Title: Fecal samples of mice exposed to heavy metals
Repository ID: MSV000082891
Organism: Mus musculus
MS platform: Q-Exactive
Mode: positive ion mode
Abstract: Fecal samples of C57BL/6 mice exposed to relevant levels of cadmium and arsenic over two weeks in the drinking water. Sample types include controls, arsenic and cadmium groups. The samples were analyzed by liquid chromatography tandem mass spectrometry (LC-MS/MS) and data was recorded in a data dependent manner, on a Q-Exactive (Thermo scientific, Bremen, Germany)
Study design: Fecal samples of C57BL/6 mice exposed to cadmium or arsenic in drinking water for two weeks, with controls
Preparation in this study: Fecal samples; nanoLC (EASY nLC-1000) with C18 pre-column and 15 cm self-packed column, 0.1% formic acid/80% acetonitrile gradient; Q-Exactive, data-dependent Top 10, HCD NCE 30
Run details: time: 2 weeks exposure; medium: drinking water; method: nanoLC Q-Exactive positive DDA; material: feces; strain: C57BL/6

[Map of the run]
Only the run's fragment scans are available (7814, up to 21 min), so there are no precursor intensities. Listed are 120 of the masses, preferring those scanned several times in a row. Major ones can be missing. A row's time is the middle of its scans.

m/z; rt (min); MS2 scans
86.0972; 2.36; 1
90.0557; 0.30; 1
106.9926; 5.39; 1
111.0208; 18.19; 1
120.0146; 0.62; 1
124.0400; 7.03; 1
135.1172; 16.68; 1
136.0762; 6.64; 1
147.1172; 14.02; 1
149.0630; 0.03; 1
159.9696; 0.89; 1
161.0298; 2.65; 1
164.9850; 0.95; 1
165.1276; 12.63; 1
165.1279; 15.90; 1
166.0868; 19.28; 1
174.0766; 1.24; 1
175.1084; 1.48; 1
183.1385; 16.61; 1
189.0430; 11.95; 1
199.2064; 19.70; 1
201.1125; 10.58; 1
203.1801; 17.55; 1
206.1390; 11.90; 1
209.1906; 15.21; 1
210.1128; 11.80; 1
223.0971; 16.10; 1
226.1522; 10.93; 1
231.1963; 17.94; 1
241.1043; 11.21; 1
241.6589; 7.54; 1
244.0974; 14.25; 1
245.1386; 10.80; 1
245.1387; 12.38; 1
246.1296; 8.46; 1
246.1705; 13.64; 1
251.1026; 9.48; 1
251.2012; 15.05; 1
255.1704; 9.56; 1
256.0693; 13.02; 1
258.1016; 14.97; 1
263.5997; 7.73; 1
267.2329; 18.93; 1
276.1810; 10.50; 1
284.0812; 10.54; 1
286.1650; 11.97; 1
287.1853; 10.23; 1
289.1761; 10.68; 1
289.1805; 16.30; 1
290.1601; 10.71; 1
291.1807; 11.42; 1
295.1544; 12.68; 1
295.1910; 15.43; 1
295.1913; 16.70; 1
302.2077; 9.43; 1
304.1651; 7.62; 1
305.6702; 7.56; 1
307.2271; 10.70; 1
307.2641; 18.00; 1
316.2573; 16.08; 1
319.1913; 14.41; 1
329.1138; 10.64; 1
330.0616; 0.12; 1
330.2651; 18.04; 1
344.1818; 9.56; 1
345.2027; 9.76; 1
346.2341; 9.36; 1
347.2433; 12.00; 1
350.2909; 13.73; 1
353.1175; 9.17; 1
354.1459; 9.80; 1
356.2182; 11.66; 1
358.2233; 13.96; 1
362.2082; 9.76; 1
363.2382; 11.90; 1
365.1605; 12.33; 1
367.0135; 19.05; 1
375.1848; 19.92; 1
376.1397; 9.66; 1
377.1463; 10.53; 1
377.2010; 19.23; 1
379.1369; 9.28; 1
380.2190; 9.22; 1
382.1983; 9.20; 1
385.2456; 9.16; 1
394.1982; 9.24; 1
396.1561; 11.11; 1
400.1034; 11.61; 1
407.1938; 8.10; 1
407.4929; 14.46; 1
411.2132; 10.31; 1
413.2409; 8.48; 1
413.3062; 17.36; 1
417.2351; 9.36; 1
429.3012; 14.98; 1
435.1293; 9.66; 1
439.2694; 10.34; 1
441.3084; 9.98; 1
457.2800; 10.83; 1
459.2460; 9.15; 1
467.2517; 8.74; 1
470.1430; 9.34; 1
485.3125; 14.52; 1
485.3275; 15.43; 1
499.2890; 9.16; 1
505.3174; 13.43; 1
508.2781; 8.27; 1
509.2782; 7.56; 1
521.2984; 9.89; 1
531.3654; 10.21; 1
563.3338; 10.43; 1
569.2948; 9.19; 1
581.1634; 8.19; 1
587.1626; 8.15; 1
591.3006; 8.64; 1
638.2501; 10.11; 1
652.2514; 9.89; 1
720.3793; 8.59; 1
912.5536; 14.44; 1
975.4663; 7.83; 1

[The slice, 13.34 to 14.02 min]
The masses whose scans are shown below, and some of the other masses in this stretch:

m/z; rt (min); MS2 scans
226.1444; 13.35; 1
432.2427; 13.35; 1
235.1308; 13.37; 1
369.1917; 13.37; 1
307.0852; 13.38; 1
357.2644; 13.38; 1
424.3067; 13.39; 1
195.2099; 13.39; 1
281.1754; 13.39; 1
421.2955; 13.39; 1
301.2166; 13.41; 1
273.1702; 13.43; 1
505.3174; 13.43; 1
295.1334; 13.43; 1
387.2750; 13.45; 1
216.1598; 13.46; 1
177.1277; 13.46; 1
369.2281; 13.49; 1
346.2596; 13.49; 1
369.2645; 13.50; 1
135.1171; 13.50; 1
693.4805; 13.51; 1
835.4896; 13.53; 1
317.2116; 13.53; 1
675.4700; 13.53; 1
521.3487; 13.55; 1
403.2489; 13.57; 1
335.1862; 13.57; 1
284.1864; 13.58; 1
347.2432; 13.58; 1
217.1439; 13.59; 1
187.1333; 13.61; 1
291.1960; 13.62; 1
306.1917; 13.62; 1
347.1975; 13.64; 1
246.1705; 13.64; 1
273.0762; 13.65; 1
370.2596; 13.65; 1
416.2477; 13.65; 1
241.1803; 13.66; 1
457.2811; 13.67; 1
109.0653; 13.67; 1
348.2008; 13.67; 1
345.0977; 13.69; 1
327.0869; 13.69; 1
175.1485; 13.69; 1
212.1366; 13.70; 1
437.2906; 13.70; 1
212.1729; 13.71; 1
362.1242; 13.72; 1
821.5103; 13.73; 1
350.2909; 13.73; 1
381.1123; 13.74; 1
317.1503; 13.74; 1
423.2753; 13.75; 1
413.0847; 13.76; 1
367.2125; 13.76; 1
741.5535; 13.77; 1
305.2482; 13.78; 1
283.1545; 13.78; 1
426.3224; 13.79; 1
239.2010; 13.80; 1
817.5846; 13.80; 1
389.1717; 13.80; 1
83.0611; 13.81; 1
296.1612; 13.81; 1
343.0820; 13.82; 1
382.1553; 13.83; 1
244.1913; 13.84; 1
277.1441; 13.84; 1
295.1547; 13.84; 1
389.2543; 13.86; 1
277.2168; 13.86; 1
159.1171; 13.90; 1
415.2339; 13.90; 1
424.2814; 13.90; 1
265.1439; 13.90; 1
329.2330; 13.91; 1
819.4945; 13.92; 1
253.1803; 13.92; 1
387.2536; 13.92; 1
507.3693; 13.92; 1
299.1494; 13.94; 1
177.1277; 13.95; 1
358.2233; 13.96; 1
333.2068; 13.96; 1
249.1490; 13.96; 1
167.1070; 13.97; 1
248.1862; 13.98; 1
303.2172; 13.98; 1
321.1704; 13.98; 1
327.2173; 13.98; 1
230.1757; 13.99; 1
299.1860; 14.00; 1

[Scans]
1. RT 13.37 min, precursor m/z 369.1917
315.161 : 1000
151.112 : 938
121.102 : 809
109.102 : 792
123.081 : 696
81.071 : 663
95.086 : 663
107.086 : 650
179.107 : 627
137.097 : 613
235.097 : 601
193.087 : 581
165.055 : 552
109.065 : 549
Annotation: Ion C19H29O7+, likely [M+H]+ of C19H28O7; structure open. Estimated probability 0.85.
Peak assignments: 81.071 C6H9+; 95.086 C7H11+; 107.086 C8H11+; 109.065 C7H9O+; 109.102 C8H13+; 121.102 C9H13+; 123.081 C8H11O+; 137.097 C9H13O+; 151.112 C10H15O+; 165.055 C9H9O3+; 179.107 C11H15O2+; 193.087 C11H13O3+; 235.097 C13H15O4+; 315.161 C19H23O4+ (loss of 3 H2O)

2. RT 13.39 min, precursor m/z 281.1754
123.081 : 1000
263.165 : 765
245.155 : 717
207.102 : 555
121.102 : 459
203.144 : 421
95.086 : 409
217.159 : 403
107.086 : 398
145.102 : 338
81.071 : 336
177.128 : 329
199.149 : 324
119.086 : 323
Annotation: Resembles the [M+H-H2O]+ spectrum of Dihydroartemisinin (CC1CCC2C(C)C(O)OC3OC4(C)CCC1C32OO4, m/z 267.1591); the precursor differs by +CH2. That gives C16H25O4+. The formula is firmer than the structure.
Peak assignments: 81.071 C6H9+; 95.086 C7H11+; 107.086 C8H11+; 119.086 C9H11+; 121.102 C9H13+; 123.081 C8H11O+; 145.102 C11H13+; 177.128 C12H17O+; 199.149 C15H19+; 203.144 C14H19O+ (loss of C2H6O3); 217.159 C15H21O+ (loss of CH2O2 + H2O); 245.155 C16H21O2+ (loss of 2 H2O); 263.165 C16H23O3+ (loss of H2O)

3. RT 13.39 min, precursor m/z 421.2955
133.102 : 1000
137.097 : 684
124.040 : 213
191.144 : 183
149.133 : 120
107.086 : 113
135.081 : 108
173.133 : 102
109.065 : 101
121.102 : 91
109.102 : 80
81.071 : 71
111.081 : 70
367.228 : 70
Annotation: Tentative composition C25H41O5+. Estimated probability 0.59.
Peak assignments: 81.071 C6H9+; 107.086 C8H11+; 109.065 C7H9O+; 109.102 C8H13+; 111.081 C7H11O+; 121.102 C9H13+; 133.102 C10H13+; 135.081 C9H11O+; 137.097 C9H13O+; 149.133 C11H17+; 173.133 C13H17+; 191.144 C13H19O+

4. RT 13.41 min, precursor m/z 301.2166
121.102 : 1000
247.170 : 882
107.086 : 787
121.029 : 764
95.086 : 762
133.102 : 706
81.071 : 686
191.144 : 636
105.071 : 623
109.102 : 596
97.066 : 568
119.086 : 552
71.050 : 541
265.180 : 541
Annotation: The ion is C20H29O2+. Estimated probability 1.00.
Peak assignments: 71.050 C4H7O+; 81.071 C6H9+; 95.086 C7H11+; 97.066 C6H9O+; 105.071 C8H9+; 107.086 C8H11+; 109.102 C8H13+; 119.086 C9H11+; 121.029 C7H5O2+; 121.102 C9H13+; 133.102 C10H13+; 191.144 C13H19O+; 247.170 C16H23O2+ (loss of C4H6)

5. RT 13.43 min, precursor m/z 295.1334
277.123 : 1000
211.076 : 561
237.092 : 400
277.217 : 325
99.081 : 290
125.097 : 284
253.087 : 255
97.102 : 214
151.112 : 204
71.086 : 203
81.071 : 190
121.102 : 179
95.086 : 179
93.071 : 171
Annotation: Tentative composition C19H19O3+. Estimated probability 0.82.
Peak assignments: 71.086 C5H11+; 81.071 C6H9+; 93.071 C7H9+; 95.086 C7H11+; 97.102 C7H13+; 99.081 C6H11O+; 121.102 C9H13+; 125.097 C8H13O+; 211.076 C14H11O2+ (loss of C5H8O); 237.092 C16H13O2+ (loss of C3H6O); 253.087 C16H13O3+ (loss of C3H6); 277.123 C19H17O2+ (loss of H2O)

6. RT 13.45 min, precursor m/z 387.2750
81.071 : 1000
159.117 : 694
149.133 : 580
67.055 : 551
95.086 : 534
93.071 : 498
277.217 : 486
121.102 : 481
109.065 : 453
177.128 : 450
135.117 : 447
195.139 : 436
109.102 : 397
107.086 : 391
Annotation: Tentatively the lipid MG 18:2;O2 (C21H38O6, [M+H]+). Estimated probability 0.51.
Peak assignments: 67.055 C5H7+; 81.071 C6H9+; 93.071 C7H9+; 95.086 C7H11+; 107.086 C8H11+; 109.065 C7H9O+; 109.102 C8H13+; 121.102 C9H13+; 135.117 C10H15+; 149.133 C11H17+; 159.117 C12H15+; 177.128 C12H17O+; 195.139 C12H19O2+; 277.217 C18H29O2+

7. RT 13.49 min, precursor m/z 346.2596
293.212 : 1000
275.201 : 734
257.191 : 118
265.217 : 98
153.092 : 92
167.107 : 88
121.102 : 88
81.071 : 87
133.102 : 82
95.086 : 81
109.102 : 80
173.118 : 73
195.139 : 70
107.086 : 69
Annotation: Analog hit: alprostadil | CCCCCC(O)C=CC1C(O)CC(=O)C1CCCCCCC(=O)O | [M+NH4]+ | delta -26.0157 | -C2H2. Formula C18H32O5, [M+NH4]+. The link is tentative.
Peak assignments: 81.071 C6H9+; 95.086 C7H11+; 107.086 C8H11+; 109.102 C8H13+; 121.102 C9H13+; 133.102 C10H13+; 257.191 C18H25O+; 265.217 C17H29O2+; 275.201 C18H27O2+; 293.212 C18H29O3+ (loss of 2 H2O + NH3)

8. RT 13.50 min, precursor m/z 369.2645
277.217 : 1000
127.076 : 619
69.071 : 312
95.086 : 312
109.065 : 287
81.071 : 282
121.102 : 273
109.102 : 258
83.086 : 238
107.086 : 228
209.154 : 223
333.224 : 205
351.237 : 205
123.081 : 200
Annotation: Elutes with scan 6, and together they fit one molecule, C21H38O6, as [M+H]+ there and [M+H-H2O]+ here. So this ion is probably C21H37O5+.
Peak assignments: 69.071 C5H9+; 81.071 C6H9+; 83.086 C6H11+; 95.086 C7H11+; 107.086 C8H11+; 109.065 C7H9O+; 109.102 C8H13+; 121.102 C9H13+; 123.081 C8H11O+; 127.076 C7H11O2+; 209.154 C13H21O2+; 277.217 C18H29O2+ (loss of C3H8O3)

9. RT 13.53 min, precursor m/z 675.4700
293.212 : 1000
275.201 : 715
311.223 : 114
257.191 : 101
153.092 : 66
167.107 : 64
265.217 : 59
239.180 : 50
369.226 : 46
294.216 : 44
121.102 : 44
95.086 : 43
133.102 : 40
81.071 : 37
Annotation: Tentative composition C36H67O11+. This ion alone may not settle the call. Estimated probability 0.89.
Peak assignments: 95.086 C7H11+; 121.102 C9H13+; 133.102 C10H13+; 153.092 C9H13O2+; 167.107 C10H15O2+; 239.180 C18H23+; 257.191 C18H25O+; 265.217 C17H29O2+; 275.201 C18H27O2+; 293.212 C18H29O3+; 311.223 C18H31O4+

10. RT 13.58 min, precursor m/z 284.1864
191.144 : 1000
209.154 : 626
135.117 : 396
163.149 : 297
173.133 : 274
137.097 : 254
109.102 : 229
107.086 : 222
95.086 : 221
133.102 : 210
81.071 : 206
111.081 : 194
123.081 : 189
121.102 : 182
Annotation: The ion is C15H26NO4+. Estimated probability 1.00.
Peak assignments: 81.071 C6H9+; 95.086 C7H11+; 107.086 C8H11+; 109.102 C8H13+; 111.081 C7H11O+; 121.102 C9H13+; 123.081 C8H11O+; 133.102 C10H13+; 135.117 C10H15+; 137.097 C9H13O+; 163.149 C12H19+; 173.133 C13H17+; 191.144 C13H19O+ (loss of C2H7NO3); 209.154 C13H21O2+ (loss of C2H5NO2)

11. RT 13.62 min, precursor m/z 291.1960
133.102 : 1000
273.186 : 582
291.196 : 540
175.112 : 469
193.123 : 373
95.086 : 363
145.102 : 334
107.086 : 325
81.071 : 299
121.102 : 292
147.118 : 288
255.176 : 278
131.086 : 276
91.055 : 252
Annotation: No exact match. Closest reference: FA 18:4;O ([M+H-H2O]+ 275.2006), shifted by +15.9949 (+O). That gives C18H27O3+. The formula is firmer than the structure.
Peak assignments: 81.071 C6H9+; 91.055 C7H7+; 95.086 C7H11+; 107.086 C8H11+; 121.102 C9H13+; 131.086 C10H11+; 133.102 C10H13+; 145.102 C11H13+; 147.118 C11H15+; 175.112 C12H15O+; 273.186 C18H25O2+ (loss of H2O); 291.196 C18H27O3+ precursor

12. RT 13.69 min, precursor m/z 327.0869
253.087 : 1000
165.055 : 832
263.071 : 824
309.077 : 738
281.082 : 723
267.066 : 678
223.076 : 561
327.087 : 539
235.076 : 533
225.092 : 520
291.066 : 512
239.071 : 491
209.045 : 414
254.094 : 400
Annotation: The ion is C18H15O6+. Estimated probability 0.99.
Peak assignments: 165.055 C9H9O3+; 209.045 C10H9O5+; 223.076 C15H11O2+; 225.092 C15H13O2+; 235.076 C16H11O2+ (loss of C2H4O4); 239.071 C15H11O3+ (loss of C3H4O3); 253.087 C16H13O3+ (loss of C2H2O3); 254.094 C16H14O3+•; 263.071 C17H11O3+ (loss of CH2O2 + H2O); 267.066 C16H11O4+ (loss of C2H4O2); 281.082 C17H13O4+ (loss of CH2O2); 291.066 C18H11O4+ (loss of 2 H2O); 309.077 C18H13O5+ (loss of H2O); 327.087 C18H15O6+ precursor

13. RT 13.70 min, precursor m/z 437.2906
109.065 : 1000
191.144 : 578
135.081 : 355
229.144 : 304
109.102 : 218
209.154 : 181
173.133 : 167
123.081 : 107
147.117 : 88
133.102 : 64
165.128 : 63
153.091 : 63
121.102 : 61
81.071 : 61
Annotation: Tentative composition C25H41O6+. Estimated probability 0.83.
Peak assignments: 81.071 C6H9+; 109.065 C7H9O+; 109.102 C8H13+; 121.102 C9H13+; 123.081 C8H11O+; 133.102 C10H13+; 135.081 C9H11O+; 147.117 C11H15+; 153.091 C9H13O2+; 165.128 C11H17O+; 173.133 C13H17+; 191.144 C13H19O+; 209.154 C13H21O2+; 229.144 C12H21O4+

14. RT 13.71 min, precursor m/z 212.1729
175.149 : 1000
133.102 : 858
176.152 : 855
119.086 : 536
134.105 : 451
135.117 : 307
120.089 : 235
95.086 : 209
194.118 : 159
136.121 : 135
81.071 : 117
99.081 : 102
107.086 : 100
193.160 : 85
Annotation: Ion C13H23O2+, likely [M+H]+ of C13H22O2; structure open. What was isolated is the M+1 isotope of that ion. Estimated probability 0.88.

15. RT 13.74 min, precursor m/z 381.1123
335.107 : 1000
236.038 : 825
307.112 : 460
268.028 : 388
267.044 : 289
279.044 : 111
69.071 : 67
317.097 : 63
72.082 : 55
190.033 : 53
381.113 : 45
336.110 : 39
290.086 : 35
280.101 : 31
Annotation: Ion C17H21N2O6S+, likely [M+H]+ of C17H20N2O6S; structure open. Estimated probability 0.86. Likely class: Carboxylic acids and derivatives.
Peak assignments: 69.071 C5H9+; 72.082 C4H10N+; 190.033 C10H8NOS+; 236.038 C11H10NO3S+; 267.044 C11H11N2O4S+; 268.028 C11H10NO5S+; 279.044 C12H11N2O4S+; 307.112 C15H19N2O3S+ (loss of C2H2O3); 317.097 C16H17N2O3S+ (loss of CH2O2 + H2O); 335.107 C16H19N2O4S+ (loss of CH2O2); 381.113 C17H21N2O6S+ precursor

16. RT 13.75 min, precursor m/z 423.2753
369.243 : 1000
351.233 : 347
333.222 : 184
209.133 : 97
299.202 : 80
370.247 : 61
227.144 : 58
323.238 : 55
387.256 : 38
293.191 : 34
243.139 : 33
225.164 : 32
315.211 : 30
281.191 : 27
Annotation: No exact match. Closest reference: 3alpha,6beta,7beta,12alpha-Tetrahydroxy-5beta-cholan-24-oic Acid, CC(CCC(=O)O)C1CCC2C3C(O)C(O)C4CC(O)CCC4(C)C3CC(O)C12C ([M+H]+ 425.2898), shifted by -2.0157 (-H2). Formula C24H38O6, [M+H]+. The scaffold is a hypothesis.
Peak assignments: 209.133 C16H17+; 225.164 C17H21+; 227.144 C16H19O+; 323.238 C23H31O+; 333.222 C24H29O+; 351.233 C24H31O2+; 369.243 C24H33O3+ (loss of 3 H2O); 387.256 C24H35O4+ (loss of 2 H2O)

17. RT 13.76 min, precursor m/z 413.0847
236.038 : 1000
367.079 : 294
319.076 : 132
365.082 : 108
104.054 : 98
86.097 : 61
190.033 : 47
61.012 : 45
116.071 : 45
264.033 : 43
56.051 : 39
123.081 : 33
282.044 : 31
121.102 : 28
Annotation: Tentative composition C19H18NaO9+. This ion alone may not settle the call. Some main peaks are unassigned, so the spectrum may be mixed.

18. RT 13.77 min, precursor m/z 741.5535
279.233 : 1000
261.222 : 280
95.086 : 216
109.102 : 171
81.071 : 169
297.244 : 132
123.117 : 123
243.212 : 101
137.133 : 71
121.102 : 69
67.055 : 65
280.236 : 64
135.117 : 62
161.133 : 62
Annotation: Tentative composition C42H77O10+. Estimated probability 0.56.
Peak assignments: 67.055 C5H7+; 81.071 C6H9+; 95.086 C7H11+; 109.102 C8H13+; 121.102 C9H13+; 123.117 C9H15+; 135.117 C10H15+; 137.133 C10H17+; 161.133 C12H17+; 243.212 C18H27+; 261.222 C18H29O+; 279.233 C18H31O2+; 297.244 C18H33O3+

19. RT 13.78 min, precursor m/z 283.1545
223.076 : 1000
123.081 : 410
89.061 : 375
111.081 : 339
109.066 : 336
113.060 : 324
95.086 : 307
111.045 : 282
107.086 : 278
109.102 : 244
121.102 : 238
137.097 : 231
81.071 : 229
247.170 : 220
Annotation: Ion C15H23O5+, likely [M+H]+ of C15H22O5; structure open. Estimated probability 0.89.
Peak assignments: 81.071 C6H9+; 89.061 C4H9O2+; 95.086 C7H11+; 107.086 C8H11+; 109.066 C7H9O+; 109.102 C8H13+; 111.045 C6H7O2+; 111.081 C7H11O+; 113.060 C6H9O2+; 121.102 C9H13+; 123.081 C8H11O+; 137.097 C9H13O+
Chance of each structure for C15H22O5 [M+H]+: 0.10 artemisinin, CC1CCC2C(C)C(=O)OC3OC4(C)CCC1C32OO4; 0.05 CC(C=CC1(O)C2(C)COC1(C)CC(O)C2)=CC(=O)O; 0.85 none of these

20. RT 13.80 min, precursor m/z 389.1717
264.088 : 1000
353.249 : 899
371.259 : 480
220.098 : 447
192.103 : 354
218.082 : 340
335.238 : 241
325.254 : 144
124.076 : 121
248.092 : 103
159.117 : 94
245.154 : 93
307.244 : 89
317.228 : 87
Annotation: Ion C20H25N2O6+, likely [M+H]+ of C20H24N2O6; structure open. A better scan would help confirm this. Estimated probability 0.70.
Peak assignments: 124.076 C7H10NO+; 159.117 C12H15+; 192.103 C11H14NO2+; 218.082 C12H12NO3+; 220.098 C12H14NO3+; 245.154 C16H21O2+; 248.092 C13H14NO4+; 264.088 C13H14NO5+

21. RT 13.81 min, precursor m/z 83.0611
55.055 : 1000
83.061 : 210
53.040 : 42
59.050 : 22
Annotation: Ion C4H7N2+, likely [M+H]+ of C4H6N2; structure open.

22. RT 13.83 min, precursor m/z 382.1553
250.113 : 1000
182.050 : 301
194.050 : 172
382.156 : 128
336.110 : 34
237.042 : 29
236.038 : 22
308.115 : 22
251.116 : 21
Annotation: [M+H]+ of C16H23N5O4S; a weak lead is CSc1nc(NCC=C(C)C)c2ncn(C3OC(CO)C(O)C3O)c2n1 or something close to it. Estimated probability 0.53. Likely class: Purine nucleosides.
Chance of each structure for C16H23N5O4S [M+H]+: 0.43 CSc1nc(NCC=C(C)C)c2ncn(C3OC(CO)C(O)C3O)c2n1; 0.57 none of these

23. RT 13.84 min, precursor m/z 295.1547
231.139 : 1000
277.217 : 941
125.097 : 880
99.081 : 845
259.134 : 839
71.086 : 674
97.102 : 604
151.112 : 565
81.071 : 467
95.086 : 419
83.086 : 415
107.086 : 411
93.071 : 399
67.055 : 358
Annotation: Ion C16H23O5+, likely [M+H]+ of C16H22O5; structure open. Estimated probability 0.81.
Peak assignments: 67.055 C5H7+; 71.086 C5H11+; 81.071 C6H9+; 83.086 C6H11+; 93.071 C7H9+; 95.086 C7H11+; 97.102 C7H13+; 99.081 C6H11O+; 107.086 C8H11+; 125.097 C8H13O+; 151.112 C10H15O+; 231.139 C15H19O2+ (loss of CH2O2 + H2O); 259.134 C16H19O3+ (loss of 2 H2O)

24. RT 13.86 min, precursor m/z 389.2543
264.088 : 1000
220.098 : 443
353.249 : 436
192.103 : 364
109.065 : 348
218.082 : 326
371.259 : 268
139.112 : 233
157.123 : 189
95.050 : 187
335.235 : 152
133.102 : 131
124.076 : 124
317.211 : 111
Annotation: Tentative composition C20H37O7+. This ion alone may not settle the call. Some main peaks are unassigned, so the spectrum may be mixed.

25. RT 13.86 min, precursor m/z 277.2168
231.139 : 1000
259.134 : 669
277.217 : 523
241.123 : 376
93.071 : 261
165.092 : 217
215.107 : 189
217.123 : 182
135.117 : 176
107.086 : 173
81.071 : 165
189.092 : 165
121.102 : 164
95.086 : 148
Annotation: The ion is C18H29O2+. Some main peaks are unassigned, so the spectrum may be mixed.

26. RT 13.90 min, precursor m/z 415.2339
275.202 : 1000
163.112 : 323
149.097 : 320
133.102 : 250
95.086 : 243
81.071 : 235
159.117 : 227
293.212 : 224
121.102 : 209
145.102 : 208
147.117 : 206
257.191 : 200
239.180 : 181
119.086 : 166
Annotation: Ion C21H35O8+, likely [M+H]+ of C21H34O8; structure open. Estimated probability 0.78.
Peak assignments: 81.071 C6H9+; 95.086 C7H11+; 119.086 C9H11+; 121.102 C9H13+; 133.102 C10H13+; 145.102 C11H13+; 147.117 C11H15+; 149.097 C10H13O+; 159.117 C12H15+; 163.112 C11H15O+; 239.180 C18H23+; 257.191 C18H25O+; 275.202 C18H27O2+; 293.212 C18H29O3+

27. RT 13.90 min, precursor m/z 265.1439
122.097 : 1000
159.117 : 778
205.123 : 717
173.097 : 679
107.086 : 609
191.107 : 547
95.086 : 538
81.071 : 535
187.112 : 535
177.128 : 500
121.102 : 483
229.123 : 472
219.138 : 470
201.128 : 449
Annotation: The ion is C15H21O4+. Estimated probability 1.00.
Peak assignments: 81.071 C6H9+; 95.086 C7H11+; 107.086 C8H11+; 121.102 C9H13+; 159.117 C12H15+; 173.097 C12H13O+ (loss of C3H8O3); 177.128 C12H17O+ (loss of C3H4O3); 187.112 C13H15O+ (loss of C2H6O3); 191.107 C12H15O2+ (loss of C3H6O2); 201.128 C14H17O+ (loss of CH2O2 + H2O); 205.123 C13H17O2+ (loss of C2H4O2); 229.123 C15H17O2+ (loss of 2 H2O)

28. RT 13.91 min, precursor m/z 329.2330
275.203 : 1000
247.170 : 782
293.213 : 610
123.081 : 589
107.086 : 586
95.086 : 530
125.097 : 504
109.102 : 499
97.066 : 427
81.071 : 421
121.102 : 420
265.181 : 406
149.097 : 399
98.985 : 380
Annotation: Tentative composition C18H33O5+. Estimated probability 0.81.
Peak assignments: 81.071 C6H9+; 95.086 C7H11+; 97.066 C6H9O+; 107.086 C8H11+; 109.102 C8H13+; 121.102 C9H13+; 123.081 C8H11O+; 125.097 C8H13O+; 149.097 C10H13O+; 247.170 C16H23O2+; 265.181 C16H25O3+; 275.203 C18H27O2+ (loss of 3 H2O); 293.213 C18H29O3+ (loss of 2 H2O)

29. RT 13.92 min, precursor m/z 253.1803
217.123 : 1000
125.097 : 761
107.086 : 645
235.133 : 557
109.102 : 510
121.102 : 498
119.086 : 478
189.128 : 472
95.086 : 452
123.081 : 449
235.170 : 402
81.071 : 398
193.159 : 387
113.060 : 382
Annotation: The ion is C15H25O3+. Estimated probability 1.00.
Peak assignments: 81.071 C6H9+; 95.086 C7H11+; 107.086 C8H11+; 109.102 C8H13+; 113.060 C6H9O2+; 119.086 C9H11+; 121.102 C9H13+; 123.081 C8H11O+; 125.097 C8H13O+; 189.128 C13H17O+; 193.159 C13H21O+ (loss of C2H4O2); 235.170 C15H23O2+ (loss of H2O)

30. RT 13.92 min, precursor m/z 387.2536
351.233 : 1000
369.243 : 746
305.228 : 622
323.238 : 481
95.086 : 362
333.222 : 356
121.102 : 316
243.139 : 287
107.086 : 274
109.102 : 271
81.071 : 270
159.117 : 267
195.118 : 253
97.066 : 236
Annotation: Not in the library, but it fragments like 3a-7,12-diketo-cholanic-acid (CC(CCC(=O)O)C1CCC2C3C(=O)CC4CC(O)CCC4(C)C3CC(=O)C12C) offset by -18.0106 = -H2O. That gives C24H35O4+. The formula is firmer than the structure.
Peak assignments: 95.086 C7H11+; 107.086 C8H11+; 109.102 C8H13+; 121.102 C9H13+; 159.117 C12H15+; 195.118 C15H15+; 243.139 C16H19O2+; 305.228 C23H29+; 323.238 C23H31O+ (loss of CH2O2 + H2O); 333.222 C24H29O+ (loss of 3 H2O); 351.233 C24H31O2+ (loss of 2 H2O); 369.243 C24H33O3+ (loss of H2O)

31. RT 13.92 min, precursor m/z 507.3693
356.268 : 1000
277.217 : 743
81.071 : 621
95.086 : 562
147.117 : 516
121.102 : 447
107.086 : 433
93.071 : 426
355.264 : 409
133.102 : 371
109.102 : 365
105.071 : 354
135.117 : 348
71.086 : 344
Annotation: Ion C30H51O6+, likely [M+H]+ of C30H50O6; structure open. Estimated probability 0.70.
Peak assignments: 71.086 C5H11+; 81.071 C6H9+; 93.071 C7H9+; 95.086 C7H11+; 105.071 C8H9+; 107.086 C8H11+; 109.102 C8H13+; 121.102 C9H13+; 133.102 C10H13+; 135.117 C10H15+; 147.117 C11H15+; 277.217 C18H29O2+

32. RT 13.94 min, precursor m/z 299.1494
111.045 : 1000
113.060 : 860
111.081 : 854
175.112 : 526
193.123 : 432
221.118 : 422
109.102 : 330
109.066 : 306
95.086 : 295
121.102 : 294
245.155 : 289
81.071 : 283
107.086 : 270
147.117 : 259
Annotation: Ion C15H23O6+, likely [M+H]+ of C15H22O6; structure open. Estimated probability 0.75.
Peak assignments: 81.071 C6H9+; 95.086 C7H11+; 107.086 C8H11+; 109.066 C7H9O+; 109.102 C8H13+; 111.045 C6H7O2+; 111.081 C7H11O+; 113.060 C6H9O2+; 121.102 C9H13+; 147.117 C11H15+; 175.112 C12H15O+; 193.123 C12H17O2+; 221.118 C13H17O3+ (loss of C2H6O3)

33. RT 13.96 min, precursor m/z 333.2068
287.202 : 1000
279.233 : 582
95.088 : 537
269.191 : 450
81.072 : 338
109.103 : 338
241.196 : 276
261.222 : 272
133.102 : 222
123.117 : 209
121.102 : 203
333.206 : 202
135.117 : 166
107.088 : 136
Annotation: Ion C20H29O4+, likely [M+H]+ of C20H28O4; structure open. Estimated probability 0.80.
Peak assignments: 121.102 C9H13+; 123.117 C9H15+; 133.102 C10H13+; 135.117 C10H15+; 241.196 C18H25+ (loss of C2H4O4); 261.222 C18H29O+ (loss of C2O3); 269.191 C19H25O+ (loss of CH2O2 + H2O); 287.202 C19H27O2+ (loss of CH2O2); 333.206 C20H29O4+ precursor
Chance of each structure for C20H28O4 [M+H]+: 0.09 Gibberellin A12, C=C1CC23CC1CCC2C1(C)CCCC(C)(C(=O)O)C1C3C(=O)O; 0.03 pinusolidic acid, C=C1CCC2C(C)(C(=O)O)CCCC2(C)C1CCC1=CCOC1=O; 0.88 none of these

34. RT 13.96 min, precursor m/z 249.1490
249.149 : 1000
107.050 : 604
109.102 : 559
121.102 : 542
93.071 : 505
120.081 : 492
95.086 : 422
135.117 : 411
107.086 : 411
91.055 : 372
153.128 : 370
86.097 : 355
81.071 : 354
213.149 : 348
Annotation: Fragments with one fitting formula: 135.117 C10H15+, 121.102 C9H13+, 109.102 C8H13+, 107.086 C8H11+, 107.050 C7H7O+, 95.086 C7H11+, 93.071 C7H9+, 91.055 C7H7+, 86.097 C5H12N+, 81.071 C6H9+.

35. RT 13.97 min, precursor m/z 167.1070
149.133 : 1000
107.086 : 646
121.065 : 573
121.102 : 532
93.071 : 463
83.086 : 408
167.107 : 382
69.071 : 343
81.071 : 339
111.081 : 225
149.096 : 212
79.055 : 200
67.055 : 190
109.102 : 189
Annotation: Ion C10H15O2+, likely [M+H]+ of C10H14O2; structure open. Estimated probability 0.78.
Peak assignments: 67.055 C5H7+; 69.071 C5H9+ (loss of C5H6O2); 79.055 C6H7+ (loss of C4H8O2); 81.071 C6H9+ (loss of C4H6O2); 83.086 C6H11+ (loss of C4H4O2); 93.071 C7H9+ (loss of C3H6O2); 107.086 C8H11+ (loss of C2H4O2); 109.102 C8H13+ (loss of C2H2O2); 111.081 C7H11O+ (loss of C3H4O); 121.065 C8H9O+ (loss of C2H6O); 121.102 C9H13+ (loss of CH2O2); 149.096 C10H13O+ (loss of H2O); 167.107 C10H15O2+ precursor

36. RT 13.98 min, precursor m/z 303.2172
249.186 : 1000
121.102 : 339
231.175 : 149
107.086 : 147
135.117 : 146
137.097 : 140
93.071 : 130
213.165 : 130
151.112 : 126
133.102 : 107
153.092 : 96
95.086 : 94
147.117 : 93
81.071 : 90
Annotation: Ion C16H31O5+, likely [M+H]+ of C16H30O5; structure open. Estimated probability 0.99. Likely class: Fatty Acyls.
Peak assignments: 81.071 C6H9+; 93.071 C7H9+; 95.086 C7H11+; 107.086 C8H11+; 121.102 C9H13+; 133.102 C10H13+; 135.117 C10H15+; 137.097 C9H13O+; 147.117 C11H15+; 151.112 C10H15O+; 153.092 C9H13O2+; 213.165 C16H21+; 231.175 C16H23O+; 249.186 C16H25O2+ (loss of 3 H2O)

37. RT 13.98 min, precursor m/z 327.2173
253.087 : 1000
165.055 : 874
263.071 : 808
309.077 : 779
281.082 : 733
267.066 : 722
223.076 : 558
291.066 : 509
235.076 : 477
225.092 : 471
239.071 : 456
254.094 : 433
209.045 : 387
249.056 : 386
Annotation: The ion is C18H31O5+. A better scan would help confirm this. Some main peaks are unassigned, so the spectrum may be mixed.

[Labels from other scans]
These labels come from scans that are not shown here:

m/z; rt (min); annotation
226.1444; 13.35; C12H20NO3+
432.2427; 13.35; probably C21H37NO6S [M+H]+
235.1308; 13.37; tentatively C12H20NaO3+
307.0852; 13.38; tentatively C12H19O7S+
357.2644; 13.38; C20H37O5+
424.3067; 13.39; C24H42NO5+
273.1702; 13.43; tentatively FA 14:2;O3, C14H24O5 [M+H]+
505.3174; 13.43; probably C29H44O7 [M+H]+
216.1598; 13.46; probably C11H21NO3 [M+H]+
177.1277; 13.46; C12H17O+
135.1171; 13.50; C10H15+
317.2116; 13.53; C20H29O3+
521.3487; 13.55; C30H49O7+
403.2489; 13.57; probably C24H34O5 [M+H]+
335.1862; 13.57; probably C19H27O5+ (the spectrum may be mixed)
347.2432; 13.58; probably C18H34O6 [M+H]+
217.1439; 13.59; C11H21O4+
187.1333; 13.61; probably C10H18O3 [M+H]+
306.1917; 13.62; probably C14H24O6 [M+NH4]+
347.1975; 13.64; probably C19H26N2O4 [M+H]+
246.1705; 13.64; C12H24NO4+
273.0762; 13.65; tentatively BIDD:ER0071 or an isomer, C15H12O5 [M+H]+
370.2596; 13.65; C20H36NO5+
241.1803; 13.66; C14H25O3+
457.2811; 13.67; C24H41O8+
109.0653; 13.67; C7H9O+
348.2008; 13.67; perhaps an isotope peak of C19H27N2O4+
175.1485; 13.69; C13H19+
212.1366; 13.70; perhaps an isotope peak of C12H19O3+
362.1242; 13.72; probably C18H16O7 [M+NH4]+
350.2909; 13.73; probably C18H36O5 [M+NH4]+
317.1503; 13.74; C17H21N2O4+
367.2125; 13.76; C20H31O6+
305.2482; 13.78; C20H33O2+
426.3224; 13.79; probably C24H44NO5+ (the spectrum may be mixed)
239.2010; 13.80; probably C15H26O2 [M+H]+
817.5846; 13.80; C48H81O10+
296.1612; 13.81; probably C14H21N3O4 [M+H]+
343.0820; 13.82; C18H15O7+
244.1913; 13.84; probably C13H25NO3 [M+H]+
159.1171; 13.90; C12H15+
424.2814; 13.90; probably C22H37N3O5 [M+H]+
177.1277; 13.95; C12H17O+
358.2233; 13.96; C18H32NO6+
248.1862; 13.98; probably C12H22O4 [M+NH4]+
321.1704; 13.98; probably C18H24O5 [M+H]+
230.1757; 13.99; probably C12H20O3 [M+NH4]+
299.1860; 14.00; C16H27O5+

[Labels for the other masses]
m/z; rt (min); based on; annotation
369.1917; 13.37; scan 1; probably C19H28O7 [M+H]+
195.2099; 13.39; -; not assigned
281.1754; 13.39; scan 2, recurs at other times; C16H25O4+ (perhaps background, or a peak's tail)
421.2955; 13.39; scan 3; tentatively C25H41O5+
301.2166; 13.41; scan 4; C20H29O2+
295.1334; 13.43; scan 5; tentatively C19H19O3+
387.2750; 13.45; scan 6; tentatively MG 18:2;O2, C21H38O6 [M+H]+
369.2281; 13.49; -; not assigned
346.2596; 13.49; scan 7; probably C18H32O5 [M+NH4]+
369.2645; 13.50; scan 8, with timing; probably [M+H-H2O]+ of the molecule that gives 387.2750 (tentatively MG 18:2;O2)
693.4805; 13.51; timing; probably [2M+H]+ of the molecule that gives 347.2432 (C18H34O6)
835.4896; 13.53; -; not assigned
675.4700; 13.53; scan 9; tentatively C36H67O11+
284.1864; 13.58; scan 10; C15H26NO4+
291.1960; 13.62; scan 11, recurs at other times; C18H27O3+ (perhaps background, or a peak's tail)
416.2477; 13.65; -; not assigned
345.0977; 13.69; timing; probably [M+H]+ of the molecule that gives 362.1242 (C18H16O7)
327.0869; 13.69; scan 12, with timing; probably [M+H-H2O]+ of the molecule that gives 362.1242 (C18H16O7)
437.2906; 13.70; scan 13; tentatively C25H41O6+
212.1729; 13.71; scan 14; perhaps an isotope peak of C13H23O2+
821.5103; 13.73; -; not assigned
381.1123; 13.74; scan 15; probably C17H20N2O6S [M+H]+
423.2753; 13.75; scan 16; probably C24H38O6 [M+H]+
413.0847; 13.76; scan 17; tentatively C19H18NaO9+ (the spectrum may be mixed)
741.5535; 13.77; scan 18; tentatively C42H77O10+
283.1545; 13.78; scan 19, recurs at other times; probably C15H22O5 [M+H]+ (perhaps background, or a peak's tail)
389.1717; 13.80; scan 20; probably C20H24N2O6 [M+H]+
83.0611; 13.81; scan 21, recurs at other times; probably C4H6N2 [M+H]+ (perhaps background, or a peak's tail)
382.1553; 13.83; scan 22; tentatively CSc1nc(NCC=C(C)C)c2ncn(C3OC(CO)C(O)C3O)c2n1 or an isomer, C16H23N5O4S [M+H]+
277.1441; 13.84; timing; probably [M+H-H2O]+ of the molecule that gives 295.1547 (C16H22O5)
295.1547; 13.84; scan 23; probably C16H22O5 [M+H]+
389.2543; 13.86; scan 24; tentatively C20H37O7+ (the spectrum may be mixed)
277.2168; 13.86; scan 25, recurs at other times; probably C18H29O2+ (the spectrum may be mixed) (perhaps background, or a peak's tail)
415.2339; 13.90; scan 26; probably C21H34O8 [M+H]+
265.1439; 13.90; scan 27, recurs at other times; C15H21O4+ (perhaps background, or a peak's tail)
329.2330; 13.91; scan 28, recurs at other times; tentatively C18H33O5+ (perhaps background, or a peak's tail)
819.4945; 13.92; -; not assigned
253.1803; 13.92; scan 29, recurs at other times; C15H25O3+ (perhaps background, or a peak's tail)
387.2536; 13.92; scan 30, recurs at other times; C24H35O4+ (perhaps background, or a peak's tail)
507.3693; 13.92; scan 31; probably C30H50O6 [M+H]+
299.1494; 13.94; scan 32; probably C15H22O6 [M+H]+
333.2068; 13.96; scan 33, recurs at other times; probably C20H28O4 [M+H]+ (perhaps background, or a peak's tail)
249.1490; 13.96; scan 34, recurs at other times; not assigned (perhaps background, or a peak's tail)
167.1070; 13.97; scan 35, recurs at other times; probably C10H14O2 [M+H]+ (perhaps background, or a peak's tail)
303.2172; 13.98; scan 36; probably C16H30O5 [M+H]+
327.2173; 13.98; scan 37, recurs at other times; probably C18H31O5+ (the spectrum may be mixed) (perhaps background, or a peak's tail)

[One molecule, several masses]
- At 13.45 min, 2 masses probably come from one molecule, tentatively MG 18:2;O2 (C21H38O6): 387.2750 [M+H]+ and 369.2645 [M+H-H2O]+.
- At 13.58 min, 2 masses probably come from one molecule, C18H34O6: 347.2432 [M+H]+ and 693.4805 [2M+H]+.
- At 13.72 min, 3 masses probably come from one molecule, C18H16O7: 362.1242 [M+NH4]+, 345.0977 [M+H]+ and 327.0869 [M+H-H2O]+.
- At 13.84 min, 2 masses probably come from one molecule, C16H22O5: 295.1547 [M+H]+ and 277.1441 [M+H-H2O]+.